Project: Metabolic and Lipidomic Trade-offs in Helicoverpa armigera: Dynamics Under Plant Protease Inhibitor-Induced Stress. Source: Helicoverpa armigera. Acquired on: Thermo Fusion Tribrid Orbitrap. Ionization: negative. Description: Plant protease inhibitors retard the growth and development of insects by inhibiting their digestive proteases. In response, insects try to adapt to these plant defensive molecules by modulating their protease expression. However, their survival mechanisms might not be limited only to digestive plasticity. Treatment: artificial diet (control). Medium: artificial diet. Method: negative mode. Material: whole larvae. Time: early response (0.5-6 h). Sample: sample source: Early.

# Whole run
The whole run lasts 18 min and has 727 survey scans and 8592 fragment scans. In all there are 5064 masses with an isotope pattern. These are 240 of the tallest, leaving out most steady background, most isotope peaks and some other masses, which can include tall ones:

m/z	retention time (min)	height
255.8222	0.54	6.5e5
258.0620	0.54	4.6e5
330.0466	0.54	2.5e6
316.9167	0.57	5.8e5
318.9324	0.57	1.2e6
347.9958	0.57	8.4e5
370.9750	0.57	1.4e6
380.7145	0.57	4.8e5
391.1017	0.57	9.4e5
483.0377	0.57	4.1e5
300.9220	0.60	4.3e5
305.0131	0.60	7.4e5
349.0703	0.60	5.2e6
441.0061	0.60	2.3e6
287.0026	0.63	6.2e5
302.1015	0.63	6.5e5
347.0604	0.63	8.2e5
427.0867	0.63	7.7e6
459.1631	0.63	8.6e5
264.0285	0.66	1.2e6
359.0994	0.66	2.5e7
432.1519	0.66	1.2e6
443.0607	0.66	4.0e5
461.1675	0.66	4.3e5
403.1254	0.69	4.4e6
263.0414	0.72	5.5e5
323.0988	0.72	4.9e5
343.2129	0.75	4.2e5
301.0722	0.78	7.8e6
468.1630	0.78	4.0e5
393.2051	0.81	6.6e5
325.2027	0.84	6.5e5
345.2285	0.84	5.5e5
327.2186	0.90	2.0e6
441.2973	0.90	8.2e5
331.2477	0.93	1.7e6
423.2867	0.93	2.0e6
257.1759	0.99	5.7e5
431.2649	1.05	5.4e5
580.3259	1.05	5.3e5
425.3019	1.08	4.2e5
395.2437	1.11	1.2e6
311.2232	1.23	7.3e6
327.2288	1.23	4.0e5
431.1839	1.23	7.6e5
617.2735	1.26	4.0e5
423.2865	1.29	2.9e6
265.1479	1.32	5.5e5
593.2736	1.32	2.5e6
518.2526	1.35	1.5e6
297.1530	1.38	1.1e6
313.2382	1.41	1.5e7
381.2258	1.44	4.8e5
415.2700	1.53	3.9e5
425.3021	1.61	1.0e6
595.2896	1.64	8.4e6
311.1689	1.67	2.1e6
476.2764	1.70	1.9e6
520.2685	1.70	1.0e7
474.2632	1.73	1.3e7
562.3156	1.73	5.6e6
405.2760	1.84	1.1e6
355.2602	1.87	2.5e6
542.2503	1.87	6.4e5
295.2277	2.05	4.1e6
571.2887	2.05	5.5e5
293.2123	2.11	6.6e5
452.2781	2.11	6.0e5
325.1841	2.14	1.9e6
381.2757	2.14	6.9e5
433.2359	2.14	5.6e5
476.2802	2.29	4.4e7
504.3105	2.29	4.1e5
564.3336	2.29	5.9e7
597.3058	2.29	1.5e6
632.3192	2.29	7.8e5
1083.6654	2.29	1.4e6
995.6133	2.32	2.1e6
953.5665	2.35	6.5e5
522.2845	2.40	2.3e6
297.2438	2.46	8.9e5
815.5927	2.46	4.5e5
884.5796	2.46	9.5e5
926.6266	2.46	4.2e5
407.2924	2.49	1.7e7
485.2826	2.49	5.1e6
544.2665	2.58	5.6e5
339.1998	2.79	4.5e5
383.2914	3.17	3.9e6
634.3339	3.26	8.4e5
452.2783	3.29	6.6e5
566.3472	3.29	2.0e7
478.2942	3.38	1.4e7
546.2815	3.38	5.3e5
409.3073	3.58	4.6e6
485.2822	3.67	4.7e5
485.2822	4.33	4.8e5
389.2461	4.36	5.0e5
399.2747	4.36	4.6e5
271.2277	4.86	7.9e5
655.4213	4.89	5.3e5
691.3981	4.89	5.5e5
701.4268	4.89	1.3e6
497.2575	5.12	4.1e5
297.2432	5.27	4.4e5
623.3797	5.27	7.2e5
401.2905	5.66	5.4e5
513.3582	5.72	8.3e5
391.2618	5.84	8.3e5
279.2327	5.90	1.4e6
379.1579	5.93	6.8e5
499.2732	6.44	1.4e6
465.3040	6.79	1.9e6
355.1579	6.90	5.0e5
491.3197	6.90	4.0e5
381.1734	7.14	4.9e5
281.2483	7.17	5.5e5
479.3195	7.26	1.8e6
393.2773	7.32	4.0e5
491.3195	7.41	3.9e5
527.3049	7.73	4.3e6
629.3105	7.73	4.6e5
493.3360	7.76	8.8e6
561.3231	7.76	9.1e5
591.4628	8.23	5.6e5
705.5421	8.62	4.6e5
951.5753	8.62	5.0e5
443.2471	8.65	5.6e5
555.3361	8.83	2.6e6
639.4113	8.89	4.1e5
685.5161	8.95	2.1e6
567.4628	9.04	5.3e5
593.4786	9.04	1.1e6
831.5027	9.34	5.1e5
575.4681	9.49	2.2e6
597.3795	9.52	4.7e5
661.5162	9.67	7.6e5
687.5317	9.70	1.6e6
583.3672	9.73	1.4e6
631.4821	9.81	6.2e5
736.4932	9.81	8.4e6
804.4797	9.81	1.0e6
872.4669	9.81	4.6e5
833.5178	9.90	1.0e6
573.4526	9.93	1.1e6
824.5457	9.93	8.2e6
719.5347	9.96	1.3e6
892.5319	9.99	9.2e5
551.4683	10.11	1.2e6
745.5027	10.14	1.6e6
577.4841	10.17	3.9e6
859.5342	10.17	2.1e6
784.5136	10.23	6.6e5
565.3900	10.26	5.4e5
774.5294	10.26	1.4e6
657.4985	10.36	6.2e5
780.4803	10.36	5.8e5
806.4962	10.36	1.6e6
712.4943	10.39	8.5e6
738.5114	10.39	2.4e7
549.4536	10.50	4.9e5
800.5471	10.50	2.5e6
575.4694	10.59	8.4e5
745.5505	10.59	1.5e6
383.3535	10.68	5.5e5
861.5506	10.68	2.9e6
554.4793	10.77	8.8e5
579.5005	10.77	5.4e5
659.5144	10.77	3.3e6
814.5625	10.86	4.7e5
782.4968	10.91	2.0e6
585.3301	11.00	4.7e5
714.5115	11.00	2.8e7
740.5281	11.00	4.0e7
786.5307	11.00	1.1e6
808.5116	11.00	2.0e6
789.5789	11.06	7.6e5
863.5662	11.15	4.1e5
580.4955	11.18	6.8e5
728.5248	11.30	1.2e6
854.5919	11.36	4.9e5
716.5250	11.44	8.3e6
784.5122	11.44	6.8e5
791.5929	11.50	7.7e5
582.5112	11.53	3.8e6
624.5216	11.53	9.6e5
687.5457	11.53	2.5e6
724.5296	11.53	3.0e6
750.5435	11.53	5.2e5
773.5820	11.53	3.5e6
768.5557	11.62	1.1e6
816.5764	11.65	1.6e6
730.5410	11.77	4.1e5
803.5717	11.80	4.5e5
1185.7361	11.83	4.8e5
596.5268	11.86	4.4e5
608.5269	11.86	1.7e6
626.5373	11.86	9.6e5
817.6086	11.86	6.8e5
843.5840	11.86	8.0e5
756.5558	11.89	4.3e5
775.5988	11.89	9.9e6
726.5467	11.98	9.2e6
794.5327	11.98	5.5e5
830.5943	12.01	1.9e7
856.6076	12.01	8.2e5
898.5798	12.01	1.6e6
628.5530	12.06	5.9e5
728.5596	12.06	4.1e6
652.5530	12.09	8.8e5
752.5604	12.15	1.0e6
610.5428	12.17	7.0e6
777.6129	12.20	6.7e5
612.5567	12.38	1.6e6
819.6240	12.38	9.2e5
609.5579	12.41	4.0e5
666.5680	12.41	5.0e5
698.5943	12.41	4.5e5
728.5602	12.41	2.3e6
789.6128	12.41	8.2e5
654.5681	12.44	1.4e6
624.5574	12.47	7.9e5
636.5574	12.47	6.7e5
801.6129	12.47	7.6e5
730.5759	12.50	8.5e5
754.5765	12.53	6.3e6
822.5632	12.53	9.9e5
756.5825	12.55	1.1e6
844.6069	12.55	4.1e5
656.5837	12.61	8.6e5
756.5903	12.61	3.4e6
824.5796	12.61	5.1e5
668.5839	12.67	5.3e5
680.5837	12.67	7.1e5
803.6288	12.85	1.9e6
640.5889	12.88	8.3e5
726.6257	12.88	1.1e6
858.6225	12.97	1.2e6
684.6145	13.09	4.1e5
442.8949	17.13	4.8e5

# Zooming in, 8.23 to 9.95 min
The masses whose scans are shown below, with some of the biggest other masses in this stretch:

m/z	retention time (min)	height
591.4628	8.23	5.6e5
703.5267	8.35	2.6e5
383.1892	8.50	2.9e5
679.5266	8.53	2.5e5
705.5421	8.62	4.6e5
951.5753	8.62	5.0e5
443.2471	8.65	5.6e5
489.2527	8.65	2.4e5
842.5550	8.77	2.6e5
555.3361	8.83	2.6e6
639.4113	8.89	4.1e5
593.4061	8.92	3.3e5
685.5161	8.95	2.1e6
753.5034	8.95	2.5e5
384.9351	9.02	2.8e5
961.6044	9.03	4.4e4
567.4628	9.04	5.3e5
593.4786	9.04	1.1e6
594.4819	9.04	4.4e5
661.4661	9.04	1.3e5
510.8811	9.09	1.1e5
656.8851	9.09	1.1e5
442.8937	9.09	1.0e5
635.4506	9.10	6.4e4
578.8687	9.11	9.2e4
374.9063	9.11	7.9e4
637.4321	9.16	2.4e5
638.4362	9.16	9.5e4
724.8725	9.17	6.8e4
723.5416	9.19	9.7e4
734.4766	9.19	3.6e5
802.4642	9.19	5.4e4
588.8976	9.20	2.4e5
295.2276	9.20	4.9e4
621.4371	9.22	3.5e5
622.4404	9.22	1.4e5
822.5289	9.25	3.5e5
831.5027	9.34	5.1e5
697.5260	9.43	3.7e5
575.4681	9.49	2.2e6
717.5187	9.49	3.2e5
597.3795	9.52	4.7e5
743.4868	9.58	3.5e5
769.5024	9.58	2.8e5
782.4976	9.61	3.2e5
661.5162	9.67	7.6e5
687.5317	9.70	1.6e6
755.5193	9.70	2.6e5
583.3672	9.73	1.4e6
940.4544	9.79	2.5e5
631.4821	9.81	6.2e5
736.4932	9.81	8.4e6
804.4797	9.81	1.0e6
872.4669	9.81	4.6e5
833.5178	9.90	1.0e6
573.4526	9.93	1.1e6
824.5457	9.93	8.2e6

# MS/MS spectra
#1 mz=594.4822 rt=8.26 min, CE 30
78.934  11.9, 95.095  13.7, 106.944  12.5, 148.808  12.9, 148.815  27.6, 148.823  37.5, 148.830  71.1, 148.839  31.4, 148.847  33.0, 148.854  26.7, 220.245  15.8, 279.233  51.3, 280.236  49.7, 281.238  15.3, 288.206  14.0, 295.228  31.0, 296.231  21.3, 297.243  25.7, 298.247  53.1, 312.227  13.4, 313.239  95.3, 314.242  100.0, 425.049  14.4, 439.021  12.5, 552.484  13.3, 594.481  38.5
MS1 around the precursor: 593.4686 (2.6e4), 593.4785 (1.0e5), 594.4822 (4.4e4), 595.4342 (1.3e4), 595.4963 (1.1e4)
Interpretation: Ion formula C36H65O6-; adduct and structure open. The selected precursor is its M+1 isotope peak.

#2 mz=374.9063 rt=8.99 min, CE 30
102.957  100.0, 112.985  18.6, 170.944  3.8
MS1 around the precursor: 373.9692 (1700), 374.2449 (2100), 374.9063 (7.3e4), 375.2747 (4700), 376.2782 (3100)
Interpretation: Likely salt cluster ion: C5H5O10ClNa5-.

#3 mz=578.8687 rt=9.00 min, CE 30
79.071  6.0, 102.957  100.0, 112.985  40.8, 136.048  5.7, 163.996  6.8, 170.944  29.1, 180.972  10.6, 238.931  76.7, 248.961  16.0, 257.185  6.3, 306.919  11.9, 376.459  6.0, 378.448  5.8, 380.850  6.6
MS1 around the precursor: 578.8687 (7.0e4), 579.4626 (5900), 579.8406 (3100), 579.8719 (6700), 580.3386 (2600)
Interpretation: Likely inorganic or metal-containing ion.

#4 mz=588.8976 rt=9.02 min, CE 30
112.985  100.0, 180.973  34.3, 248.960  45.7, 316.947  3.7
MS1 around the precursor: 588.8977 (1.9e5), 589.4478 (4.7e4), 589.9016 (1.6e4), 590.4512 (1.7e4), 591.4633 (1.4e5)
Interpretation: Likely inorganic or metal-containing ion.

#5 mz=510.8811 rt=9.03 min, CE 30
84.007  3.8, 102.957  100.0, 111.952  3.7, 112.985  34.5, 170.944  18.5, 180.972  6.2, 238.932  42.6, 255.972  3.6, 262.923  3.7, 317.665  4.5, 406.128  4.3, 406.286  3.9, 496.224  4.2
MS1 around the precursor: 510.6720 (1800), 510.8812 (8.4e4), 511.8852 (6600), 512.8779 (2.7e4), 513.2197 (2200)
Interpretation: Likely inorganic or metal-containing ion.

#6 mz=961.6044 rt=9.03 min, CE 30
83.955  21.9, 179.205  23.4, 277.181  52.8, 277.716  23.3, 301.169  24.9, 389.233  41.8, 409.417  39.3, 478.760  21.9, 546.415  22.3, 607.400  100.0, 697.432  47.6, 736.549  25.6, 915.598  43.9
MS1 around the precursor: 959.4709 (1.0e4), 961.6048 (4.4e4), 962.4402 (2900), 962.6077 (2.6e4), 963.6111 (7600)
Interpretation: Tentative composition C50H90O15P-.
Assigned peaks: 277.181 C17H25O3-; 389.233 C23H33O5-; 607.400 C31H60O9P-; 697.432 C34H66O12P-; 736.549 C43H76O9-•; 915.598 C49H88O13P- (CH2O2 lost)

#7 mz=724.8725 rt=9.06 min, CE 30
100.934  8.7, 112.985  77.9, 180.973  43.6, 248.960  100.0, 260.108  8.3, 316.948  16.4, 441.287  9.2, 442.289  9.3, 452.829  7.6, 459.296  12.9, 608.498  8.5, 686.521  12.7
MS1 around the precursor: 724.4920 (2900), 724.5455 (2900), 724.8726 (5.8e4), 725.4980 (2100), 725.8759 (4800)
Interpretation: Likely salt cluster ion: C11H7O18F6Na8-.

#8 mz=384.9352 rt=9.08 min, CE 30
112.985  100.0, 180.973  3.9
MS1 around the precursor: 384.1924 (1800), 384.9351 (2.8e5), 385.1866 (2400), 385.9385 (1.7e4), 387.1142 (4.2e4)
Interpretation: Likely salt cluster ion: C6O6F9Na2-.

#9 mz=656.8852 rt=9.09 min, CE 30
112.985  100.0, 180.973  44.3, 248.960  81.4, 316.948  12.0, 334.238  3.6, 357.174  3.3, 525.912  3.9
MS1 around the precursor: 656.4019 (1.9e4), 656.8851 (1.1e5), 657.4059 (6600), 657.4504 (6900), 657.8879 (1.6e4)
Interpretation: Likely inorganic or metal-containing ion.

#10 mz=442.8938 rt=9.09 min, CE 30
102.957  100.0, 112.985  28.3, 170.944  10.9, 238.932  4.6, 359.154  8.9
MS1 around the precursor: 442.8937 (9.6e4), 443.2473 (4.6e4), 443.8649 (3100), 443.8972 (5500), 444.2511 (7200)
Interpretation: Likely inorganic or metal-containing ion.

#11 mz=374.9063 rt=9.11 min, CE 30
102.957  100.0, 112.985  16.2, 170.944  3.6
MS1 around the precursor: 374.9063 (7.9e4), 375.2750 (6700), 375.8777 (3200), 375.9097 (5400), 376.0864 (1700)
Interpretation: Likely salt cluster ion: C5H5O10ClNa5-.

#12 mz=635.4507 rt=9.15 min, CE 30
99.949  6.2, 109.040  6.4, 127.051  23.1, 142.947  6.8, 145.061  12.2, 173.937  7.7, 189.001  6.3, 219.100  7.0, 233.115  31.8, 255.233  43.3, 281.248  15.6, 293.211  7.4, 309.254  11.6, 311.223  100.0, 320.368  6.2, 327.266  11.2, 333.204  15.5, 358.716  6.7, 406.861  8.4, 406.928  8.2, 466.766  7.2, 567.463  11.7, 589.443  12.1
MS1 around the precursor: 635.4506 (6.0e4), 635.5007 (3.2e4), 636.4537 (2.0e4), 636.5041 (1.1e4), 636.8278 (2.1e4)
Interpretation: Ion formula C35H64NaO8-; adduct and structure open. Another ion of the same compound would help confirm this.
Assigned peaks: 189.001 C4H6NaO7-; 219.100 C11H16NaO3-; 233.115 C12H18NaO3-; 255.233 C16H31O2-; 281.248 C18H33O2-; 311.223 C18H31O4-; 327.266 C21H36NaO-; 333.204 C18H30NaO4-; 589.443 C34H62NaO6- (CH2O2 lost)

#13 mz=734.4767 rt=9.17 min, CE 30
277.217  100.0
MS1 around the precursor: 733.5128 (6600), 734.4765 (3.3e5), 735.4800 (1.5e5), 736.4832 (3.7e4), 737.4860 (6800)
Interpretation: Likely formula C41H70NO8P ([M-H]-, ion C41H69NO8P-). Class: Glycerophospholipids.
Assigned peaks: 277.217 C18H29O2-

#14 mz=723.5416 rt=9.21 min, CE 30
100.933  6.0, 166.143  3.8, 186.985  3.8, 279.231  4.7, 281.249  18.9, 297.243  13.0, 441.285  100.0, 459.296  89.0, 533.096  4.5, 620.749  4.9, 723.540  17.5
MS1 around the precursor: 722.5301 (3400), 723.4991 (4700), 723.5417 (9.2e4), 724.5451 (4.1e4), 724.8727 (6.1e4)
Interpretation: Tentative composition C42H75O9-.
Assigned peaks: 281.249 C18H33O2-; 297.243 C18H33O3-; 441.285 C24H41O7-; 459.296 C24H43O8-; 723.540 precursor

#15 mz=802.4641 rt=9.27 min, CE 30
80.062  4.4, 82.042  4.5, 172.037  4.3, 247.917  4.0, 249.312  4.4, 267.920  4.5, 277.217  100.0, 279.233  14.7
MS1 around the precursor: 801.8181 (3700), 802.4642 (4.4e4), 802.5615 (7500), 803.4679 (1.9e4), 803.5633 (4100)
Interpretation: Comes out with scan 13, and together they fit one molecule, C41H70NO8P, as [M-H]- there and [M-H+HCOONa]- here. Probably PE 36:6, C41H70NO8P, as [M-H+HCOONa]-. Another ion of the same compound would help confirm this.
Assigned peaks: 277.217 C18H29O2-; 279.233 C18H31O2-

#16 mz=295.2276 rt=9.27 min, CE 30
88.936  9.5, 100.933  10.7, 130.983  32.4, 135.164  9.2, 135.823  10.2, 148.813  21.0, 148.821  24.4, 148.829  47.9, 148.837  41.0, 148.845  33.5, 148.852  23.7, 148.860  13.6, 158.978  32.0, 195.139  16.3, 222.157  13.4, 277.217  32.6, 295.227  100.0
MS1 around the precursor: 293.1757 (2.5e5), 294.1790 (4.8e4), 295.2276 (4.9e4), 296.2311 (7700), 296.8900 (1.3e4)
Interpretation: Ion formula C18H31O3-; adduct and structure open. May be an in-source fragment. Much of the strong signal is not assigned to this ion.

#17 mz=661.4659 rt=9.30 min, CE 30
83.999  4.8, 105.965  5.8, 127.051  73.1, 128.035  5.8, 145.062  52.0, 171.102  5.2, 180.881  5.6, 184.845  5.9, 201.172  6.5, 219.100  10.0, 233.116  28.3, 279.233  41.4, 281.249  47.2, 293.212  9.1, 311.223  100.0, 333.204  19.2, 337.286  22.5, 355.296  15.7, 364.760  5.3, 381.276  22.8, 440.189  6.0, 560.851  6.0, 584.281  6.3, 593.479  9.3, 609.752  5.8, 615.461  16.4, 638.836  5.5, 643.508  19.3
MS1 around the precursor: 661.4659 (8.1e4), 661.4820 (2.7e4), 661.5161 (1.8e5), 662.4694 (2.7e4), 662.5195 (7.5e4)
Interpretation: Tentative composition C37H66NaO8-. Another ion of the same compound would help confirm this. The spectrum may be mixed.
Assigned peaks: 171.102 C9H15O3-; 219.100 C11H16NaO3-; 233.116 C12H18NaO3-; 279.233 C18H31O2-; 281.249 C18H33O2-; 293.212 C18H29O3-; 311.223 C18H31O4-; 333.204 C18H30NaO4-; 381.276 C24H38NaO2-; 593.479 C36H65O6- (CHNaO2 lost); 615.461 C36H64NaO6- (CH2O2 lost)

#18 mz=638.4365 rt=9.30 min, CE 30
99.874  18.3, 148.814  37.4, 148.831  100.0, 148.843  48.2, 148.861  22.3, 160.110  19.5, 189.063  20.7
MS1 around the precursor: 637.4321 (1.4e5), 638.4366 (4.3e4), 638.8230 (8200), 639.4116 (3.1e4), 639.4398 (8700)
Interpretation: Tentative composition C36H61O9-. The selected precursor is its M+1 isotope peak.

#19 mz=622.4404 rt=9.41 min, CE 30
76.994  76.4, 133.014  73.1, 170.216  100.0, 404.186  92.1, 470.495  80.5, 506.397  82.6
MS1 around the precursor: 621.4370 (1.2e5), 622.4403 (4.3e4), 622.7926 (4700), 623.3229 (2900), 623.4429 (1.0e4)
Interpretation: Tentative composition C36H61O8-. The selected precursor is its M+1 isotope peak.

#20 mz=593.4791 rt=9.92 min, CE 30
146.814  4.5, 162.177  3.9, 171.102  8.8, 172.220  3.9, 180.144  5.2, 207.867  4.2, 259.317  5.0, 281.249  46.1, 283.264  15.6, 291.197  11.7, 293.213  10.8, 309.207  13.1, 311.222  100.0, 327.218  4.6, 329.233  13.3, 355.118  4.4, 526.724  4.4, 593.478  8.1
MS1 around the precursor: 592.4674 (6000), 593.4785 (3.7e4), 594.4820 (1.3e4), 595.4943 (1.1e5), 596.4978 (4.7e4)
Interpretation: Ion formula C36H65O6-; adduct and structure open. Class: Fatty Acyls.
Assigned peaks: 171.102 C9H15O3-; 281.249 C18H33O2-; 283.264 C18H35O2-; 291.197 C18H27O3-; 293.213 C18H29O3-; 309.207 C18H29O4-; 311.222 C18H31O4-; 327.218 C18H31O5-; 329.233 C18H33O5-; 593.478 precursor

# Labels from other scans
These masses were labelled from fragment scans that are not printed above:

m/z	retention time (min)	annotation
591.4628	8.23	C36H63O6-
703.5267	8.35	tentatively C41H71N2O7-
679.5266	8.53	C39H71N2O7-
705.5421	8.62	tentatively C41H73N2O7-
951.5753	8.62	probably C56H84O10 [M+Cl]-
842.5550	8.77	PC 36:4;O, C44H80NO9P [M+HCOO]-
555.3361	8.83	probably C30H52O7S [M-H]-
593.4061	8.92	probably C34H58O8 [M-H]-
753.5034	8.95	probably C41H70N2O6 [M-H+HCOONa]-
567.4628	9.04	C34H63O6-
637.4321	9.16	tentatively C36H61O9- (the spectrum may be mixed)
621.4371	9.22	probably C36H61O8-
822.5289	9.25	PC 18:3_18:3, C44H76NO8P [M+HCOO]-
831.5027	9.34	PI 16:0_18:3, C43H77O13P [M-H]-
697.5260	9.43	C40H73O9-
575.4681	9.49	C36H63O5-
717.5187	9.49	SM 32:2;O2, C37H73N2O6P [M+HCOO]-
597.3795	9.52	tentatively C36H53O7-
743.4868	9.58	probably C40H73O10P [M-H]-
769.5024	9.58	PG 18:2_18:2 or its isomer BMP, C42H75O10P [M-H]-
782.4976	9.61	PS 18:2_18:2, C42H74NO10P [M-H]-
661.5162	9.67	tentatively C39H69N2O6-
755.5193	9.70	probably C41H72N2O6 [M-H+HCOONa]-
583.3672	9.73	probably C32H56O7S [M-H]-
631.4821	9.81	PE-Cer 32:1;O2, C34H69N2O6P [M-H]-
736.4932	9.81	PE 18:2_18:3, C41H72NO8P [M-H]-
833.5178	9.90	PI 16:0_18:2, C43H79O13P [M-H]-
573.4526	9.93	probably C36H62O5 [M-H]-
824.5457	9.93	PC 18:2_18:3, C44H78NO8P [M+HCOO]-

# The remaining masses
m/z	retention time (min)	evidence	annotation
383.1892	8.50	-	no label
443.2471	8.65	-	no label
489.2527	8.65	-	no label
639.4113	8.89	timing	probably [M+HCOO]- of the molecule that gives 593.4061 (C34H58O8)
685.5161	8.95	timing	probably [M-H]- of the molecule that gives 753.5034 (C41H70N2O6)
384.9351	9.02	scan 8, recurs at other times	probably a salt cluster ion (perhaps background, or a peak's tail)
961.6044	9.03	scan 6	tentatively C50H90O15P-
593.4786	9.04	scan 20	C36H65O6-
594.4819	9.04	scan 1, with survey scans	probably an isotope peak of 593.4786
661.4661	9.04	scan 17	tentatively C37H66NaO8- (the spectrum may be mixed)
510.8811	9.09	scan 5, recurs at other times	probably an inorganic or metal-containing ion (perhaps background, or a peak's tail)
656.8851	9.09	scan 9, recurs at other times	probably an inorganic or metal-containing ion (perhaps background, or a peak's tail)
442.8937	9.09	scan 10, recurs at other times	probably an inorganic or metal-containing ion (perhaps background, or a peak's tail)
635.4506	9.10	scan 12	probably C35H64NaO8-
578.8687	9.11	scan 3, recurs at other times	probably an inorganic or metal-containing ion (perhaps background, or a peak's tail)
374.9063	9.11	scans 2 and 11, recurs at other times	probably a salt cluster ion (perhaps background, or a peak's tail)
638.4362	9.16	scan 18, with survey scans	probably an isotope peak of 637.4321
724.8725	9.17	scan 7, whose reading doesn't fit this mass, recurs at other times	no label (perhaps background, or a peak's tail)
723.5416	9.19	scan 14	tentatively C42H75O9-
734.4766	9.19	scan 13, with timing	probably [M-H]- of the molecule that gives 802.4642 (likely PE 36:6)
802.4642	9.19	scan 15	likely PE 36:6, C41H70NO8P [M-H+HCOONa]-
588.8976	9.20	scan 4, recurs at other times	probably an inorganic or metal-containing ion (perhaps background, or a peak's tail)
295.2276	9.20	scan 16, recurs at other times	probably C18H31O3- (the spectrum may be mixed) (perhaps background, or a peak's tail)
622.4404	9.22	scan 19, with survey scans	probably an isotope peak of 621.4371
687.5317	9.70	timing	probably [M-H]- of the molecule that gives 755.5193 (C41H72N2O6)
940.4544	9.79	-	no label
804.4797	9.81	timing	probably [M-H+HCOONa]- of the molecule that gives 736.4932 (PE 18:2_18:3)
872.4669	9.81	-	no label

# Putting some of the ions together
- At 8.92 min, 2 masses probably come from one molecule, C34H58O8: 593.4061 [M-H]- and 639.4113 [M+HCOO]-.
- At 8.95 min, 2 masses probably come from one molecule, C41H70N2O6: 753.5034 [M-H+HCOONa]- and 685.5161 [M-H]-.
- At 9.19 min, 2 masses probably come from one molecule, likely PE 36:6 (C41H70NO8P): 802.4642 [M-H+HCOONa]- and 734.4766 [M-H]-.
- At 9.70 min, 2 masses probably come from one molecule, C41H72N2O6: 755.5193 [M-H+HCOONa]- and 687.5317 [M-H]-.
- At 9.81 min, 2 masses probably come from one molecule, PE 18:2_18:3 (C41H72NO8P): 736.4932 [M-H]- and 804.4797 [M-H+HCOONa]-.